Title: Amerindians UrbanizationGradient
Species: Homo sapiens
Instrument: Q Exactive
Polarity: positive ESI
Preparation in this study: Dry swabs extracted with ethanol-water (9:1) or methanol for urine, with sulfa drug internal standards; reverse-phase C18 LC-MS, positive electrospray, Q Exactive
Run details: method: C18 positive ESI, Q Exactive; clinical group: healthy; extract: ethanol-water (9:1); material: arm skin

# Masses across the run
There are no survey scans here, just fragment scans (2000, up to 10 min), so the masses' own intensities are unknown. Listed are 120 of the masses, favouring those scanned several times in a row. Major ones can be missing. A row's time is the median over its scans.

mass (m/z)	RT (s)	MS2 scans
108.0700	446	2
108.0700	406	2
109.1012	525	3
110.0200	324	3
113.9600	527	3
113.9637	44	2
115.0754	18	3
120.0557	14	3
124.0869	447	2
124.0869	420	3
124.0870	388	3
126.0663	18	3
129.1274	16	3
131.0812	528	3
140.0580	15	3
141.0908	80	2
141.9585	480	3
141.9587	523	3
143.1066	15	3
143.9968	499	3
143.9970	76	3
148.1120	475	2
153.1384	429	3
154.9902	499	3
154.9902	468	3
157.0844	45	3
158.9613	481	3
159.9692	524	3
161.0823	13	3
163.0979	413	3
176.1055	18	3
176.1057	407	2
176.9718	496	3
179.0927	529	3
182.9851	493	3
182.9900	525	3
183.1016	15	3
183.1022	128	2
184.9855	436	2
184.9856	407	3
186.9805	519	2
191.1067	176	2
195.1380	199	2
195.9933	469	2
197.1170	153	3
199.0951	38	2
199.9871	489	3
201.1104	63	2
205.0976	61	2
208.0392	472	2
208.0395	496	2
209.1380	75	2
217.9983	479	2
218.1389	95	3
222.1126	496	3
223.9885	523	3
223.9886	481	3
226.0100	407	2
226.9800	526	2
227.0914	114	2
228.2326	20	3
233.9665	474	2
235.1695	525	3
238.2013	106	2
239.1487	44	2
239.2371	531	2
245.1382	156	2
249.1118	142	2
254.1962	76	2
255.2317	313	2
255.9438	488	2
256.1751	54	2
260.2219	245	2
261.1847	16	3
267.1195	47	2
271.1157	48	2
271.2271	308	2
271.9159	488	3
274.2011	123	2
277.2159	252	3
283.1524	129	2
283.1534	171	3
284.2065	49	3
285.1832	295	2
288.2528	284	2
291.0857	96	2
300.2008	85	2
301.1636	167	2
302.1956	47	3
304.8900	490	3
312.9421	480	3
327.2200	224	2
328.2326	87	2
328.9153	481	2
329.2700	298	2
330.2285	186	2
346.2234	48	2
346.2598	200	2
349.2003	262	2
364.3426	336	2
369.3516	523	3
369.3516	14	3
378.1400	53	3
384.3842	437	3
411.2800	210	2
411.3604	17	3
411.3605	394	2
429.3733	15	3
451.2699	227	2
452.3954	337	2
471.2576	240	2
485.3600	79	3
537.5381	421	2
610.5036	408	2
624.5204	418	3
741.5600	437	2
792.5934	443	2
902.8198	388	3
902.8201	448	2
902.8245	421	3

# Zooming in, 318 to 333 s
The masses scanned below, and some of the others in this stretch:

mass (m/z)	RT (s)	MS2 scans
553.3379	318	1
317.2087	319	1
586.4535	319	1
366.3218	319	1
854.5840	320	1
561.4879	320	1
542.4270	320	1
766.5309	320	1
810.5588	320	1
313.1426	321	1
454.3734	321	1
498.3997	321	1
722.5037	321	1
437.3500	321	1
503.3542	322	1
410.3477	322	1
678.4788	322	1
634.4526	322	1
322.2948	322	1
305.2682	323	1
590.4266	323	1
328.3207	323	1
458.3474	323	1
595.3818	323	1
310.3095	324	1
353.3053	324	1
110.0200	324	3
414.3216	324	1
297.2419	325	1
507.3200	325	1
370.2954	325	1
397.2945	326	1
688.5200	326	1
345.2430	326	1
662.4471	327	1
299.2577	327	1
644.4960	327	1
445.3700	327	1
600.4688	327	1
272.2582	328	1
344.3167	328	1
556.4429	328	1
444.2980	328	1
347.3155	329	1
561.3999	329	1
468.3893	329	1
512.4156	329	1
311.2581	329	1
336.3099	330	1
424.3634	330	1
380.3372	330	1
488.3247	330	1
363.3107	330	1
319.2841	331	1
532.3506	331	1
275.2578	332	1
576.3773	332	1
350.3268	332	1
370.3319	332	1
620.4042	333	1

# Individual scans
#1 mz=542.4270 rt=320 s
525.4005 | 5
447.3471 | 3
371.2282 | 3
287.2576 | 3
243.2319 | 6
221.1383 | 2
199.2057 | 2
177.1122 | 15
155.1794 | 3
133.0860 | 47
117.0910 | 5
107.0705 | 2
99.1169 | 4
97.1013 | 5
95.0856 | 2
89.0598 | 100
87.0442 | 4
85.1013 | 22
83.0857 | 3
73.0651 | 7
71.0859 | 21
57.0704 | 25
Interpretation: Tentatively CCCCCCCCCCCOCCOCCOCCOCCOCCOCCOCCOCCO or a related isomer (C27H56O9, [M+NH4]+). Estimated probability 0.60. Likely class: Organooxygen compounds.
Peak formulas, by exact mass:
  m/z 57.0704 C4H9+
  m/z 71.0859 C5H11+
  m/z 73.0651 C4H9O+
  m/z 85.1013 C6H13+
  m/z 87.0442 C4H7O2+
  m/z 89.0598 C4H9O2+
  m/z 97.1013 C7H13+
  m/z 99.1169 C7H15+
  m/z 117.0910 C6H13O2+
  m/z 133.0860 C6H13O3+
  m/z 177.1122 C8H17O4+
  m/z 243.2319 C15H31O2+
  m/z 525.4005 C27H57O9+

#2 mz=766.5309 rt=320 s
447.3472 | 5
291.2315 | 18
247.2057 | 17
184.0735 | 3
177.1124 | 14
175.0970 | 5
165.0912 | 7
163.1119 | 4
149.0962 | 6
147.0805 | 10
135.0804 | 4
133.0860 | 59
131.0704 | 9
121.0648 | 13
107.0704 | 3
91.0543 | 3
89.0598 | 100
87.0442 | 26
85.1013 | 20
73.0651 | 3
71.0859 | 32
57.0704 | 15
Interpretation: Tentatively CCCCCCCCCc1ccc(OCCOCCOCCOCCOCCOCCOCCOCCOCCOCCOCCOCCO)cc1 or a related isomer (C39H72O13, [M+NH4]+). Estimated probability 0.52.
Candidates for C39H72O13 [M+NH4]+, with the chance of each:
  CCCCCCCCCc1ccc(OCCOCCOCCOCCOCCOCCOCCOCCOCCOCCOCCOCCO)cc1 33%
  CCCCCCC(C)(C)c1ccc(OCCOCCOCCOCCOCCOCCOCCOCCOCCOCCOCCOCCO)cc1 4%
  not listed 63%
Peak formulas, by exact mass:
  m/z 57.0704 C4H9+
  m/z 71.0859 C5H11+
  m/z 85.1013 C6H13+
  m/z 87.0442 C4H7O2+
  m/z 89.0598 C4H9O2+
  m/z 121.0648 C8H9O+
  m/z 131.0704 C6H11O3+
  m/z 133.0860 C6H13O3+
  m/z 135.0804 C9H11O+
  m/z 147.0805 C10H11O+
  m/z 149.0962 C10H13O+
  m/z 163.1119 C11H15O+
  m/z 165.0912 C10H13O2+
  m/z 175.0970 C8H15O4+
  m/z 177.1124 C8H17O4+
  m/z 247.2057 C17H27O+
  m/z 291.2315 C19H31O2+

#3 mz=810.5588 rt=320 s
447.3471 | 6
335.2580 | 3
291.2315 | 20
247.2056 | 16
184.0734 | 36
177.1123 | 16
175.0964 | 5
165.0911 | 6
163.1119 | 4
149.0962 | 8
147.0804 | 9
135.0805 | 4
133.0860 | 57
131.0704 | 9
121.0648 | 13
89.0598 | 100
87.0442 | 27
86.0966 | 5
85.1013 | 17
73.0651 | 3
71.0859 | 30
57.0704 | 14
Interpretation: By mass alone: 89.0598 C4H9O2+, 87.0442 C4H7O2+, 85.1013 C6H13+, 71.0859 C5H11+, 57.0704 C4H9+. Commonly read as 89.0598 (polyethylene glycol unit), though other structures fit. No formula scored well. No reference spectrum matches.

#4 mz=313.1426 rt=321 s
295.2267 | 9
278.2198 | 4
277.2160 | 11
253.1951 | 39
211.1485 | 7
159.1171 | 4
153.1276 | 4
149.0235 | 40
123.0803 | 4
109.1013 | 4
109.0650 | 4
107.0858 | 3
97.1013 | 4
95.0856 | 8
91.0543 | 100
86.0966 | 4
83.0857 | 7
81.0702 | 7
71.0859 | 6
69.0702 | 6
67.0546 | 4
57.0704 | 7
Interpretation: Likely Benzyl butyl phthalate, CCCCOC(=O)c1ccccc1C(=O)OCc1ccccc1 or a close isomer (C19H20O4, [M+H]+). Estimated probability 0.82.
Candidates for C19H20O4 [M+H]+, with the chance of each:
  Benzyl butyl phthalate, CCCCOC(=O)c1ccccc1C(=O)OCc1ccccc1 20%
  Neopentyl glycol dibenzoate, CC(C)(COC(=O)c1ccccc1)COC(=O)c1ccccc1 7%
  2-(1-phenylpentoxycarbonyl)benzoic acid, CCCCC(OC(=O)c1ccccc1C(=O)O)c1ccccc1 3%
  not listed 70%
Peak formulas, by exact mass:
  m/z 57.0704 C4H9+
  m/z 69.0702 C5H9+
  m/z 71.0859 C5H11+
  m/z 81.0702 C6H9+
  m/z 83.0857 C6H11+
  m/z 91.0543 C7H7+
  m/z 95.0856 C7H11+
  m/z 109.0650 C7H9O+
  m/z 109.1013 C8H13+
  m/z 149.0235 C8H5O3+
  m/z 211.1485 C16H19+

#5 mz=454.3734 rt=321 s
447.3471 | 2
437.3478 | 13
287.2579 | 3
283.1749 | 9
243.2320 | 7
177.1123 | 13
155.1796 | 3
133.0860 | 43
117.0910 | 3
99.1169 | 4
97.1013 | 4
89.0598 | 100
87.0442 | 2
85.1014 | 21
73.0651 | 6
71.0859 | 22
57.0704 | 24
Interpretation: Tentatively CCCCCCCCCCCOCCOCCOCCOCCOCCOCCO or a related isomer (C23H48O7, [M+NH4]+). Estimated probability 0.67. Likely class: Organooxygen compounds.
Peak formulas, by exact mass:
  m/z 57.0704 C4H9+
  m/z 71.0859 C5H11+
  m/z 73.0651 C4H9O+
  m/z 85.1014 C6H13+
  m/z 89.0598 C4H9O2+
  m/z 133.0860 C6H13O3+
  m/z 177.1123 C8H17O4+
  m/z 243.2320 C15H31O2+
  m/z 283.1749 C12H27O7+
  m/z 437.3478 C23H49O7+

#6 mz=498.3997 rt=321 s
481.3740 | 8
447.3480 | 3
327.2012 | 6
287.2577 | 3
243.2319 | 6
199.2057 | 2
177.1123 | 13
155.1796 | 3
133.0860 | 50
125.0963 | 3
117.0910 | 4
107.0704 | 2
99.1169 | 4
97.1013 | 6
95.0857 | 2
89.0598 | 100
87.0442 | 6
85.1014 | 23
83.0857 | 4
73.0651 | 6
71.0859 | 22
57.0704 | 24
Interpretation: Tentatively CCCCCCCCCCCOCCOCCOCCOCCOCCOCCOCCO or a related isomer (C25H52O8, [M+NH4]+). Estimated probability 0.54. Likely class: Organooxygen compounds.
Peak formulas, by exact mass:
  m/z 57.0704 C4H9+
  m/z 71.0859 C5H11+
  m/z 73.0651 C4H9O+
  m/z 85.1014 C6H13+
  m/z 87.0442 C4H7O2+
  m/z 89.0598 C4H9O2+
  m/z 97.1013 C7H13+
  m/z 99.1169 C7H15+
  m/z 117.0910 C6H13O2+
  m/z 133.0860 C6H13O3+
  m/z 177.1123 C8H17O4+
  m/z 243.2319 C15H31O2+
  m/z 327.2012 C14H31O8+
  m/z 481.3740 C25H53O8+

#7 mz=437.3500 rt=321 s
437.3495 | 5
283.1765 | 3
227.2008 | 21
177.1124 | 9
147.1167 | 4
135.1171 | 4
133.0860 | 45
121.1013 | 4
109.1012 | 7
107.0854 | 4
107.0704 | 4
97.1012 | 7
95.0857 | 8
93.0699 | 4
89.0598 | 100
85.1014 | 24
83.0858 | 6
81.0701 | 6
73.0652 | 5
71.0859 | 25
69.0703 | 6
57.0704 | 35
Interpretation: Comes out with scan 5, and together they fit one molecule, C23H48O7, as [M+NH4]+ there and [M+H]+ here. Tentatively CCCCCCCCCCCOCCOCCOCCOCCOCCOCCO or a related isomer (C23H48O7, [M+H]+). Estimated probability 0.57. Likely class: Organooxygen compounds.
Peak formulas, by exact mass:
  m/z 57.0704 C4H9+
  m/z 69.0703 C5H9+
  m/z 71.0859 C5H11+
  m/z 73.0652 C4H9O+
  m/z 81.0701 C6H9+
  m/z 83.0858 C6H11+
  m/z 85.1014 C6H13+
  m/z 89.0598 C4H9O2+
  m/z 93.0699 C7H9+
  m/z 95.0857 C7H11+
  m/z 97.1012 C7H13+
  m/z 109.1012 C8H13+
  m/z 133.0860 C6H13O3+
  m/z 177.1124 C8H17O4+
  m/z 227.2008 C14H27O2+
  m/z 437.3495 C23H49O7+ precursor

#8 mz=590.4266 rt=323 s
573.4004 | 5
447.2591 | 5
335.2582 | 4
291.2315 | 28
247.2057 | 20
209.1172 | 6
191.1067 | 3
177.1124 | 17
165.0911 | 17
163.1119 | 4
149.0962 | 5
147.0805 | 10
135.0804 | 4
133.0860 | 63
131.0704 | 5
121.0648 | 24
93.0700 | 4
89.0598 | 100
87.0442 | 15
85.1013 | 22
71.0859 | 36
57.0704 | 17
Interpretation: Tentatively CCCCCCCCCc1ccc(OCCOCCOCCOCCOCCOCCOCCOCCO)cc1 or a related isomer (C31H56O9, [M+NH4]+). Estimated probability 0.52. Likely class: Phenol ethers.
Candidates for C31H56O9 [M+NH4]+, with the chance of each:
  CCCCCCCCCc1ccc(OCCOCCOCCOCCOCCOCCOCCOCCO)cc1 30%
  CCCCCCC(C)(C)c1ccc(OCCOCCOCCOCCOCCOCCOCCOCCO)cc1 20%
  not listed 50%
Peak formulas, by exact mass:
  m/z 57.0704 C4H9+
  m/z 71.0859 C5H11+
  m/z 85.1013 C6H13+
  m/z 87.0442 C4H7O2+
  m/z 121.0648 C8H9O+
  m/z 131.0704 C6H11O3+
  m/z 147.0805 C10H11O+
  m/z 149.0962 C10H13O+
  m/z 163.1119 C11H15O+
  m/z 165.0911 C10H13O2+
  m/z 209.1172 C12H17O3+
  m/z 247.2057 C17H27O+
  m/z 291.2315 C19H31O2+
  m/z 447.2591 C22H39O9+
  m/z 573.4004 C31H57O9+

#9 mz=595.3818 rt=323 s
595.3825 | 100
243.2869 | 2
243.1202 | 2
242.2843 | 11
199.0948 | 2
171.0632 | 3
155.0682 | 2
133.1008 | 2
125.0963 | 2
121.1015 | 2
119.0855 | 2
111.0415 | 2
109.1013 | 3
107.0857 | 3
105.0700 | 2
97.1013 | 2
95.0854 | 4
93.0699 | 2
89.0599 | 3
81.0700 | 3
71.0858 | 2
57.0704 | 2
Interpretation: Appears at about the same time as scan 8, and the two masses fit one molecule, C31H56O9, as [M+NH4]+ there and [M+Na]+ here. The ion is then C31H56NaO9+.
Peak formulas, by exact mass:
  m/z 57.0704 C4H9+
  m/z 71.0858 C5H11+
  m/z 81.0700 C6H9+
  m/z 93.0699 C7H9+
  m/z 95.0854 C7H11+
  m/z 97.1013 C7H13+
  m/z 105.0700 C8H9+
  m/z 107.0857 C8H11+
  m/z 109.1013 C8H13+
  m/z 111.0415 C4H8NaO2+
  m/z 119.0855 C9H11+
  m/z 125.0963 C8H13O+
  m/z 133.1008 C10H13+
  m/z 155.0682 C6H12NaO3+
  m/z 171.0632 C6H12NaO4+
  m/z 199.0948 C8H16NaO4+
  m/z 243.1202 C10H20NaO5+
  m/z 595.3825 C31H56NaO9+ precursor

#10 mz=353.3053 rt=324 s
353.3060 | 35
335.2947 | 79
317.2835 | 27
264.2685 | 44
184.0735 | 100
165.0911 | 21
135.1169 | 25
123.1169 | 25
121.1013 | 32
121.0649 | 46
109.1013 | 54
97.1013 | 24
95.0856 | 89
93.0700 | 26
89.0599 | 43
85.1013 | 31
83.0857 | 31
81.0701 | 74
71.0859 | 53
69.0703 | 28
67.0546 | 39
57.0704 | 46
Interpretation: Mass differences fit H2O to 335.2947, 2 H2O to 317.2835. By mass alone: 135.1169 C10H15+, 123.1169 C9H15+, 109.1013 C8H13+, 97.1013 C7H13+, 95.0856 C7H11+, 93.0700 C7H9+, 89.0599 C4H9O2+, 85.1013 C6H13+, 83.0857 C6H11+, 81.0701 C6H9+, 71.0859 C5H11+, 69.0703 C5H9+, 67.0546 C5H7+, 57.0704 C4H9+. Commonly read as 89.0599 (polyethylene glycol unit), though other structures fit. No formula scored well. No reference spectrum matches.

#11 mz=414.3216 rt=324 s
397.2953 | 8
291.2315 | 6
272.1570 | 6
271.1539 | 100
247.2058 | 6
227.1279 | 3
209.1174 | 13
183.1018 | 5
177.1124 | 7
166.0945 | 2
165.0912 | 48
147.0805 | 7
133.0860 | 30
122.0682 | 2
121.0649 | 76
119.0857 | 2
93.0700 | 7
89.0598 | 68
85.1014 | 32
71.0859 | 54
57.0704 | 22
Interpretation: Ion C23H44NO5+, likely [M+NH4]+ of C23H40O5; structure open. Estimated probability 0.98.
Peak formulas, by exact mass:
  m/z 57.0704 C4H9+
  m/z 71.0859 C5H11+
  m/z 85.1014 C6H13+
  m/z 93.0700 C7H9+
  m/z 121.0649 C8H9O+
  m/z 147.0805 C10H11O+
  m/z 165.0912 C10H13O2+
  m/z 183.1018 C10H15O3+
  m/z 209.1174 C12H17O3+
  m/z 271.1539 C14H23O5+
  m/z 397.2953 C23H41O5+

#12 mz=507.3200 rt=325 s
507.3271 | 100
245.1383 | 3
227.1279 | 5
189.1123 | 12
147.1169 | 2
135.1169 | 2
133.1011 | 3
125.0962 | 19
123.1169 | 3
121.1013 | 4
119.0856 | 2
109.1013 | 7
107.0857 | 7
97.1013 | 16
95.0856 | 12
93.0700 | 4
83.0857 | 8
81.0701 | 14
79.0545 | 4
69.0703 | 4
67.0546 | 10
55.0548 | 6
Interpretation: By mass alone: 147.1169 C11H15+, 135.1169 C10H15+, 133.1011 C10H13+, 123.1169 C9H15+, 119.0856 C9H11+, 109.1013 C8H13+, 107.0857 C8H11+, 97.1013 C7H13+, 95.0856 C7H11+, 93.0700 C7H9+, 83.0857 C6H11+, 81.0701 C6H9+, 79.0545 C6H7+, 69.0703 C5H9+, 67.0546 C5H7+, 55.0548 C4H7+. No formula scored well. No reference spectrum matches.

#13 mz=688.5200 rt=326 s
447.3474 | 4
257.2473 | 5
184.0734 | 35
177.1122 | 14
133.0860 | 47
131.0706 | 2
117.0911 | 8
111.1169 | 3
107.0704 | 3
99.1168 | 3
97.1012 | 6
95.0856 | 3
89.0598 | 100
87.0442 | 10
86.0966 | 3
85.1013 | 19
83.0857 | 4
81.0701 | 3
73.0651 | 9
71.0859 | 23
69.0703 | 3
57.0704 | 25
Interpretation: By mass alone: 97.1012 C7H13+, 89.0598 C4H9O2+, 87.0442 C4H7O2+, 85.1013 C6H13+, 73.0651 C4H9O+, 71.0859 C5H11+, 57.0704 C4H9+. Commonly read as 89.0598 (polyethylene glycol unit), though other structures fit. No formula scored well. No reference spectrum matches.

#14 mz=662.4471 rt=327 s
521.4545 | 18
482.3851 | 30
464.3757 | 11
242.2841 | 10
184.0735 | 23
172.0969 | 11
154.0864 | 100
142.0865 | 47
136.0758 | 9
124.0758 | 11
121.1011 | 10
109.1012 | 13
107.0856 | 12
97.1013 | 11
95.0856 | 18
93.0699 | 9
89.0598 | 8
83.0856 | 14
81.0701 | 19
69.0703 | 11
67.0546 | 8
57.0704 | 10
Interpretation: Tentative composition C34H64NO11+. The call may need more than this one scan. Estimated probability 0.50.
Peak formulas, by exact mass:
  m/z 57.0704 C4H9+
  m/z 67.0546 C5H7+
  m/z 69.0703 C5H9+
  m/z 81.0701 C6H9+
  m/z 83.0856 C6H11+
  m/z 89.0598 C4H9O2+
  m/z 93.0699 C7H9+
  m/z 95.0856 C7H11+
  m/z 97.1013 C7H13+
  m/z 107.0856 C8H11+
  m/z 109.1012 C8H13+
  m/z 154.0864 C8H12NO2+
  m/z 172.0969 C8H14NO3+
  m/z 242.2841 C16H36N+
  m/z 464.3757 C28H50NO4+
  m/z 482.3851 C28H52NO5+
  m/z 521.4545 C33H61O4+

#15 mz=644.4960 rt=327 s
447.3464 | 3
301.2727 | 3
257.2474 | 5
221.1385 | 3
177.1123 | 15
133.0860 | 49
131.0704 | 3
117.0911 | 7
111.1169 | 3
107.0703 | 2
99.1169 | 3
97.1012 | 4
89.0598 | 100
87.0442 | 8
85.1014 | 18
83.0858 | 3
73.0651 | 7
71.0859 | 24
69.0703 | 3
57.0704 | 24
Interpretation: Tentatively CCCCCCCCCCCCOCCOCCOCCOCCOCCOCCOCCOCCOCCOCCO or a related isomer (C32H66O11, [M+NH4]+). Estimated probability 0.54. Likely class: Organooxygen compounds.
Peak formulas, by exact mass:
  m/z 57.0704 C4H9+
  m/z 71.0859 C5H11+
  m/z 73.0651 C4H9O+
  m/z 85.1014 C6H13+
  m/z 87.0442 C4H7O2+
  m/z 89.0598 C4H9O2+
  m/z 97.1012 C7H13+
  m/z 117.0911 C6H13O2+
  m/z 133.0860 C6H13O3+
  m/z 177.1123 C8H17O4+
  m/z 257.2474 C16H33O2+

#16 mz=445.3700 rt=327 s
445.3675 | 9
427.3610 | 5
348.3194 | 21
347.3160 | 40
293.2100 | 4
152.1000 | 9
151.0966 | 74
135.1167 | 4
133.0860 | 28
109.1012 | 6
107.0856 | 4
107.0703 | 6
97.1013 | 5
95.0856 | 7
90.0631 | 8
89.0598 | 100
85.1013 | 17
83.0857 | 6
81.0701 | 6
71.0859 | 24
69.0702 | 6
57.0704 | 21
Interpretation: The ion is C29H49O3+. Estimated probability 0.94. Likely class: Prenol lipids. A better scan would help confirm this.
Peak formulas, by exact mass:
  m/z 57.0704 C4H9+
  m/z 69.0702 C5H9+
  m/z 71.0859 C5H11+
  m/z 81.0701 C6H9+
  m/z 83.0857 C6H11+
  m/z 85.1013 C6H13+
  m/z 95.0856 C7H11+
  m/z 97.1013 C7H13+
  m/z 107.0703 C4H11O3+
  m/z 107.0856 C8H11+
  m/z 109.1012 C8H13+
  m/z 293.2100 C18H29O3+
  m/z 445.3675 C29H49O3+ precursor

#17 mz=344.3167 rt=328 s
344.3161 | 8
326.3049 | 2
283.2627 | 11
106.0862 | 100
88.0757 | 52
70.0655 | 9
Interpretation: Likely N,N-bis(2-hydroxyethyl)hexadecanamide, CCCCCCCCCCCCCCCC(=O)N(CCO)CCO or a close isomer (C20H41NO3, [M+H]+). Estimated probability 0.78. Likely class: Fatty Acyls.
Peak formulas, by exact mass:
  m/z 70.0655 C4H8N+
  m/z 88.0757 C4H10NO+
  m/z 106.0862 C4H12NO2+
  m/z 283.2627 C18H35O2+
  m/z 344.3161 C20H42NO3+ precursor

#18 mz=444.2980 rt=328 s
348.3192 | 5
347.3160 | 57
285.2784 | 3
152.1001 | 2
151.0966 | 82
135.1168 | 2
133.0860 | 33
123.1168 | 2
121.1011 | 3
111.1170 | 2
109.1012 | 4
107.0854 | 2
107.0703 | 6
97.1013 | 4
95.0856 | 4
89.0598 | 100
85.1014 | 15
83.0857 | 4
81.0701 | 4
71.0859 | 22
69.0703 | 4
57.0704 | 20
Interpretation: Likely 2-[2-(2-tetradecoxyethoxy)ethoxy]ethyl hydrogen sulfate, CCCCCCCCCCCCCCOCCOCCOCCOS(=O)(=O)O or a close isomer (C20H42O7S, [M+NH4]+). Estimated probability 0.71. Likely class: Organic sulfuric acids and derivatives.
Peak formulas, by exact mass:
  m/z 57.0704 C4H9+
  m/z 69.0703 C5H9+
  m/z 71.0859 C5H11+
  m/z 85.1014 C6H13+
  m/z 89.0598 C4H9O2+
  m/z 95.0856 C7H11+
  m/z 97.1013 C7H13+
  m/z 107.0703 C4H11O3+
  m/z 133.0860 C6H13O3+
  m/z 151.0966 C6H15O4+
  m/z 347.3160 C20H43O4+

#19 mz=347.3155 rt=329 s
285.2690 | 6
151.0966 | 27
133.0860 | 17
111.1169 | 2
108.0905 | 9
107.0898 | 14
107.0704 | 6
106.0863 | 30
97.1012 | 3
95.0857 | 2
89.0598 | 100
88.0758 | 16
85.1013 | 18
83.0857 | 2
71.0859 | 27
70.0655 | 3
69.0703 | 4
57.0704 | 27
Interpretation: Tentatively 2-[2-(2-tetradecoxyethoxy)ethoxy]ethanol, CCCCCCCCCCCCCCOCCOCCOCCO or a related isomer (C20H42O4, [M+H]+). Estimated probability 0.69. Likely class: Organooxygen compounds.
Peak formulas, by exact mass:
  m/z 57.0704 C4H9+
  m/z 71.0859 C5H11+
  m/z 85.1013 C6H13+
  m/z 107.0704 C4H11O3+
  m/z 151.0966 C6H15O4+

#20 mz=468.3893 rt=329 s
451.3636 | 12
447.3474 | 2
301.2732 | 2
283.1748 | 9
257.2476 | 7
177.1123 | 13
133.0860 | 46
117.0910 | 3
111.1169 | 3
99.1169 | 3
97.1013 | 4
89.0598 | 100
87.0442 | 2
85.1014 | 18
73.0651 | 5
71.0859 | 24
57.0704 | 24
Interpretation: Tentatively Hexaethylene glycol monododecyl ether, CCCCCCCCCCCCOCCOCCOCCOCCOCCOCCO or a related isomer (C24H50O7, [M+NH4]+). Estimated probability 0.57. Likely class: Organooxygen compounds.
Peak formulas, by exact mass:
  m/z 57.0704 C4H9+
  m/z 71.0859 C5H11+
  m/z 73.0651 C4H9O+
  m/z 85.1014 C6H13+
  m/z 257.2476 C16H33O2+
  m/z 283.1748 C12H27O7+
  m/z 451.3636 C24H51O7+

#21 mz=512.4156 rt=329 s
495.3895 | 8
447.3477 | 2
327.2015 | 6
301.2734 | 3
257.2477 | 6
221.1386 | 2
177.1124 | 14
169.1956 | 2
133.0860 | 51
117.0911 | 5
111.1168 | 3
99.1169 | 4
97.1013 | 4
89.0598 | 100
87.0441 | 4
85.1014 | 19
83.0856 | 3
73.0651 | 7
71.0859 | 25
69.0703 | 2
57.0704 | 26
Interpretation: Tentatively Dodecylheptaglycol, CCCCCCCCCCCCOCCOCCOCCOCCOCCOCCOCCO or a related isomer (C26H54O8, [M+NH4]+). Estimated probability 0.54. Likely class: Organooxygen compounds.
Peak formulas, by exact mass:
  m/z 57.0704 C4H9+
  m/z 71.0859 C5H11+
  m/z 73.0651 C4H9O+
  m/z 85.1014 C6H13+
  m/z 89.0598 C4H9O2+
  m/z 97.1013 C7H13+
  m/z 117.0911 C6H13O2+
  m/z 133.0860 C6H13O3+
  m/z 177.1124 C8H17O4+
  m/z 257.2477 C16H33O2+
  m/z 327.2015 C14H31O8+
  m/z 495.3895 C26H55O8+

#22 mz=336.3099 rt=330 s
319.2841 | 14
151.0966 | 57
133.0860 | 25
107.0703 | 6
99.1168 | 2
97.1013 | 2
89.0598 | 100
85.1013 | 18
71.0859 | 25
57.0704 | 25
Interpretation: Likely Triethylene Glycol Monododecyl Ether, CCCCCCCCCCCCOCCOCCOCCO or a close isomer (C18H38O4, [M+NH4]+). Estimated probability 0.71. Likely class: Organooxygen compounds.
Peak formulas, by exact mass:
  m/z 57.0704 C4H9+
  m/z 71.0859 C5H11+
  m/z 85.1013 C6H13+
  m/z 107.0703 C4H11O3+
  m/z 151.0966 C6H15O4+
  m/z 319.2841 C18H39O4+

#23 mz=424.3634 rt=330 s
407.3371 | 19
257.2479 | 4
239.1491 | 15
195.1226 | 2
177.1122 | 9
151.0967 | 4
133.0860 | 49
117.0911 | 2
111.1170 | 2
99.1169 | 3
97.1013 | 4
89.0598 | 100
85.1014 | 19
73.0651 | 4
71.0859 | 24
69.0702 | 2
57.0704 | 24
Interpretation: Tentatively Laureth-5, CCCCCCCCCCCCOCCOCCOCCOCCOCCO or a related isomer (C22H46O6, [M+NH4]+). Estimated probability 0.69. Likely class: Organooxygen compounds.
Peak formulas, by exact mass:
  m/z 57.0704 C4H9+
  m/z 71.0859 C5H11+
  m/z 73.0651 C4H9O+
  m/z 85.1014 C6H13+
  m/z 239.1491 C10H23O6+
  m/z 407.3371 C22H47O6+

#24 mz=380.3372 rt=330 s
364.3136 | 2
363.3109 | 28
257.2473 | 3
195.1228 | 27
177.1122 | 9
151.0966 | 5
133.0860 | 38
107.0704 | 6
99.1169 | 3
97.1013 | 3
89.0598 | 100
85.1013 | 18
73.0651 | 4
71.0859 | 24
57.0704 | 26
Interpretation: Likely 3,6,9,12-Tetraoxatetracosan-1-ol, CCCCCCCCCCCCOCCOCCOCCOCCO or a close isomer (C20H42O5, [M+NH4]+). Estimated probability 0.80. Likely class: Organooxygen compounds.
Peak formulas, by exact mass:
  m/z 57.0704 C4H9+
  m/z 71.0859 C5H11+
  m/z 85.1013 C6H13+
  m/z 107.0704 C4H11O3+
  m/z 151.0966 C6H15O4+
  m/z 195.1228 C8H19O5+
  m/z 363.3109 C20H43O5+

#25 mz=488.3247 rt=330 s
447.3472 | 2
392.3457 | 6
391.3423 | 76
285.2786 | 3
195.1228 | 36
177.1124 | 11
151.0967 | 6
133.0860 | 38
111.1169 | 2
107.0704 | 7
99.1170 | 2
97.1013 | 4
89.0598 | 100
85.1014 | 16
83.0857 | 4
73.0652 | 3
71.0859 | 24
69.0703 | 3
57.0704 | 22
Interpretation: Likely CCCCCCCCCCCCCCOCCOCCOCCOCCOS(=O)(=O)O or a close isomer (C22H46O8S, [M+NH4]+). Estimated probability 0.73. Likely class: Organic sulfuric acids and derivatives.
Peak formulas, by exact mass:
  m/z 57.0704 C4H9+
  m/z 71.0859 C5H11+
  m/z 85.1014 C6H13+
  m/z 89.0598 C4H9O2+
  m/z 107.0704 C4H11O3+
  m/z 133.0860 C6H13O3+
  m/z 151.0967 C6H15O4+
  m/z 177.1124 C8H17O4+
  m/z 195.1228 C8H19O5+
  m/z 391.3423 C22H47O5+

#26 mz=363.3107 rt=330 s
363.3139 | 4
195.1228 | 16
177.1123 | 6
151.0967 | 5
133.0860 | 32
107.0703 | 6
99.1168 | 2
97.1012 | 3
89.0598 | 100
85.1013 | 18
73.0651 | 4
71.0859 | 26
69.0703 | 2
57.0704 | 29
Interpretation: Appears at about the same time as scan 24, and the two masses fit one molecule, C20H42O5, as [M+NH4]+ there and [M+H]+ here. Level 2: 3,6,9,12-Tetraoxatetracosan-1-ol | C20H42O5 | [M+H]+ | CCCCCCCCCCCCOCCOCCOCCOCCO The spectrum does not place double bonds or branches.
Peak formulas, by exact mass:
  m/z 57.0704 C4H9+
  m/z 69.0703 C5H9+
  m/z 71.0859 C5H11+
  m/z 73.0651 C4H9O+
  m/z 85.1013 C6H13+
  m/z 97.1012 C7H13+
  m/z 99.1168 C7H15+
  m/z 107.0703 C4H11O3+
  m/z 151.0967 C6H15O4+
  m/z 195.1228 C8H19O5+
  m/z 363.3139 C20H43O5+ precursor

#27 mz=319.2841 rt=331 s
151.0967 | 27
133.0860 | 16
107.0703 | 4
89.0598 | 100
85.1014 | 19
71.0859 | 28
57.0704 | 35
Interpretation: Comes out with scan 22, and the two masses fit one molecule, C18H38O4, as [M+NH4]+ there and [M+H]+ here. [M+H]+, C18H38O4, CCCCCCCCCCCCOCCOCCOCCO, Triethylene Glycol Monododecyl Ether [level 2] Branching and double-bond position are not determined by this spectrum.
Peak formulas, by exact mass:
  m/z 57.0704 C4H9+
  m/z 71.0859 C5H11+
  m/z 85.1014 C6H13+
  m/z 107.0703 C4H11O3+
  m/z 151.0967 C6H15O4+

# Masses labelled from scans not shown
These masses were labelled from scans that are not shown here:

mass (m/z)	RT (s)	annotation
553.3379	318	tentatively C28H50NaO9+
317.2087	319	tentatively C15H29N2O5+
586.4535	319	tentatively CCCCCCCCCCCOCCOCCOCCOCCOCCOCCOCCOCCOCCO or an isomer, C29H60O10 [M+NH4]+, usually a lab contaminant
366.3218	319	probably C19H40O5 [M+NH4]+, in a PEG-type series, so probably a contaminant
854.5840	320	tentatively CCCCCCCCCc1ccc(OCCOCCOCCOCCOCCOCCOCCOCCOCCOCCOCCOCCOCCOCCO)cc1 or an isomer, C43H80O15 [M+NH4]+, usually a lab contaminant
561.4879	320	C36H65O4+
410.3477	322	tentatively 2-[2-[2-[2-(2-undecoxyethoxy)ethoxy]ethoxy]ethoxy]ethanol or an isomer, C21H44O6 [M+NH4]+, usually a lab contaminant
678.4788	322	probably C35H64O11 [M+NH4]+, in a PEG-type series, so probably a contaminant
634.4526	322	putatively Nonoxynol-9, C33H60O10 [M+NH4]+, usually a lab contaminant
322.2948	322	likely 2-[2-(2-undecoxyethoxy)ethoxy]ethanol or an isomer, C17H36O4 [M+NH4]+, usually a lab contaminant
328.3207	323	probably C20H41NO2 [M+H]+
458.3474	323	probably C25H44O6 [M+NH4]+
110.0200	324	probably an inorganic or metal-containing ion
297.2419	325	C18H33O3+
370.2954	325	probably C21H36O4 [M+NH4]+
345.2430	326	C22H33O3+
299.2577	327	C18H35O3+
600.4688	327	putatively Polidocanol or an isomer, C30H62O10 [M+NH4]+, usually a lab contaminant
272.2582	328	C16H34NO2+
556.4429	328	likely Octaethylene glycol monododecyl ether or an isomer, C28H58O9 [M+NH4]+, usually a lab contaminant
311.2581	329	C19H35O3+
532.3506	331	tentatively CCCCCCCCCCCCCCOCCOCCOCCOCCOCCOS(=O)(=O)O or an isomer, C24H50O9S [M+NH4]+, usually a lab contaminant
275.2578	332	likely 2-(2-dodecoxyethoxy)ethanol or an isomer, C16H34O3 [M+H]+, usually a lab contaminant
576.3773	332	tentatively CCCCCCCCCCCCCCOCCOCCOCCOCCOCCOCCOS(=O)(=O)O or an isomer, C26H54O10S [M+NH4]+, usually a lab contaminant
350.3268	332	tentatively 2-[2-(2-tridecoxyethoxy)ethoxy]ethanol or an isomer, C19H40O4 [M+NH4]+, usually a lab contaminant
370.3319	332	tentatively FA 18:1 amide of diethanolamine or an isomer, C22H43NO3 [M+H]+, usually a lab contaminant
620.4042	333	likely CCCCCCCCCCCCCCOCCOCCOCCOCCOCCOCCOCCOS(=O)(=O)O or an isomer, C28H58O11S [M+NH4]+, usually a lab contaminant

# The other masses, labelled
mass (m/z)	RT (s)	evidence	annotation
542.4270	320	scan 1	tentatively CCCCCCCCCCCOCCOCCOCCOCCOCCOCCOCCOCCO or an isomer, C27H56O9 [M+NH4]+, usually a lab contaminant
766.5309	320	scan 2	tentatively CCCCCCCCCc1ccc(OCCOCCOCCOCCOCCOCCOCCOCCOCCOCCOCCOCCO)cc1 or an isomer, C39H72O13 [M+NH4]+, usually a lab contaminant
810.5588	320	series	probably an ethoxylated polymer, in a series 44.026 Da apart in neutral mass
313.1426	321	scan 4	likely Benzyl butyl phthalate or an isomer, C19H20O4 [M+H]+, usually a lab contaminant
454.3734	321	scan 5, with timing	probably [M+NH4]+ of the molecule that gives 437.3500 (tentatively CCCCCCCCCCCOCCOCCOCCOCCOCCOCCO or an isomer), usually a lab contaminant
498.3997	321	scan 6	tentatively CCCCCCCCCCCOCCOCCOCCOCCOCCOCCOCCO or an isomer, C25H52O8 [M+NH4]+, usually a lab contaminant
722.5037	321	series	probably an ethoxylated polymer, in a series 44.026 Da apart in neutral mass
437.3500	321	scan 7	tentatively CCCCCCCCCCCOCCOCCOCCOCCOCCOCCO or an isomer, C23H48O7 [M+H]+, usually a lab contaminant
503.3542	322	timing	probably [M+Na]+ of the molecule that gives 498.3997 (tentatively CCCCCCCCCCCOCCOCCOCCOCCOCCOCCOCCO or an isomer), usually a lab contaminant
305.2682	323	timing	probably [M+H]+ of the molecule that gives 322.2948 (likely 2-[2-(2-undecoxyethoxy)ethoxy]ethanol or an isomer), usually a lab contaminant
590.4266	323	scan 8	tentatively CCCCCCCCCc1ccc(OCCOCCOCCOCCOCCOCCOCCOCCO)cc1 or an isomer, C31H56O9 [M+NH4]+, usually a lab contaminant
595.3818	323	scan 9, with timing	probably [M+Na]+ of the molecule that gives 590.4266 (tentatively CCCCCCCCCc1ccc(OCCOCCOCCOCCOCCOCCOCCOCCO)cc1 or an isomer), usually a lab contaminant
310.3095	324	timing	probably [M+H-H2O]+ of the molecule that gives 328.3207 (C20H41NO2)
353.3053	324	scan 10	unknown
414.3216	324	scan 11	probably C23H40O5 [M+NH4]+
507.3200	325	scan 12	unknown
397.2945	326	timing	probably [M+H]+ of the molecule that gives 414.3216 (C23H40O5)
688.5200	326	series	probably an ethoxylated polymer, in a series 44.026 Da apart in neutral mass
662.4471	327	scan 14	tentatively C34H64NO11+
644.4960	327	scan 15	tentatively CCCCCCCCCCCCOCCOCCOCCOCCOCCOCCOCCOCCOCCOCCO or an isomer, C32H66O11 [M+NH4]+, usually a lab contaminant
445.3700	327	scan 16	probably C29H49O3+
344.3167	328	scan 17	likely N,N-bis(2-hydroxyethyl)hexadecanamide or an isomer, C20H41NO3 [M+H]+, usually a lab contaminant
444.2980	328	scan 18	likely 2-[2-(2-tetradecoxyethoxy)ethoxy]ethyl hydrogen sulfate or an isomer, C20H42O7S [M+NH4]+, usually a lab contaminant
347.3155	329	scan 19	tentatively 2-[2-(2-tetradecoxyethoxy)ethoxy]ethanol or an isomer, C20H42O4 [M+H]+, usually a lab contaminant
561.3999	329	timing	probably [M+Na]+ of the molecule that gives 556.4429 (likely Octaethylene glycol monododecyl ether or an isomer), usually a lab contaminant
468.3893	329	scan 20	tentatively Hexaethylene glycol monododecyl ether or an isomer, C24H50O7 [M+NH4]+, usually a lab contaminant
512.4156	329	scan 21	tentatively Dodecylheptaglycol or an isomer, C26H54O8 [M+NH4]+, usually a lab contaminant
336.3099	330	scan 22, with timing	probably [M+NH4]+ of the molecule that gives 319.2841 (putatively Triethylene Glycol Monododecyl Ether or an isomer), usually a lab contaminant
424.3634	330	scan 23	tentatively Laureth-5 or an isomer, C22H46O6 [M+NH4]+, usually a lab contaminant
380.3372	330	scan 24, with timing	probably [M+NH4]+ of the molecule that gives 363.3107 (putatively 3,6,9,12-Tetraoxatetracosan-1-ol or an isomer), usually a lab contaminant
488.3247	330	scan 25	likely CCCCCCCCCCCCCCOCCOCCOCCOCCOS(=O)(=O)O or an isomer, C22H46O8S [M+NH4]+, usually a lab contaminant
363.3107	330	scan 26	putatively 3,6,9,12-Tetraoxatetracosan-1-ol or an isomer, C20H42O5 [M+H]+, usually a lab contaminant
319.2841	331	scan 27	putatively Triethylene Glycol Monododecyl Ether or an isomer, C18H38O4 [M+H]+, usually a lab contaminant

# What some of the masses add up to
- At 321 s, 2 masses probably come from one molecule, tentatively CCCCCCCCCCCOCCOCCOCCOCCOCCOCCOCCO or an isomer (C25H52O8), usually a lab contaminant: 498.3997 [M+NH4]+ and 503.3542 [M+Na]+.
- At 321 s, 2 masses probably come from one molecule, tentatively CCCCCCCCCCCOCCOCCOCCOCCOCCOCCO or an isomer (C23H48O7), usually a lab contaminant: 437.3500 [M+H]+ and 454.3734 [M+NH4]+.
- At 322 s, 2 masses probably come from one molecule, likely 2-[2-(2-undecoxyethoxy)ethoxy]ethanol or an isomer (C17H36O4), usually a lab contaminant: 322.2948 [M+NH4]+ and 305.2682 [M+H]+.
- At 323 s, 2 masses probably come from one molecule, tentatively CCCCCCCCCc1ccc(OCCOCCOCCOCCOCCOCCOCCOCCO)cc1 or an isomer (C31H56O9), usually a lab contaminant: 590.4266 [M+NH4]+ and 595.3818 [M+Na]+.
- At 323 s, 2 masses probably come from one molecule, C20H41NO2: 328.3207 [M+H]+ and 310.3095 [M+H-H2O]+.
- At 324 s, 2 masses probably come from one molecule, C23H40O5: 414.3216 [M+NH4]+ and 397.2945 [M+H]+.
- At 328 s, 2 masses probably come from one molecule, likely Octaethylene glycol monododecyl ether or an isomer (C28H58O9), usually a lab contaminant: 556.4429 [M+NH4]+ and 561.3999 [M+Na]+.
- At 330 s, 2 masses probably come from one molecule, putatively 3,6,9,12-Tetraoxatetracosan-1-ol or an isomer (C20H42O5), usually a lab contaminant: 363.3107 [M+H]+ and 380.3372 [M+NH4]+.
- At 331 s, 2 masses probably come from one molecule, putatively Triethylene Glycol Monododecyl Ether or an isomer (C18H38O4), usually a lab contaminant: 319.2841 [M+H]+ and 336.3099 [M+NH4]+.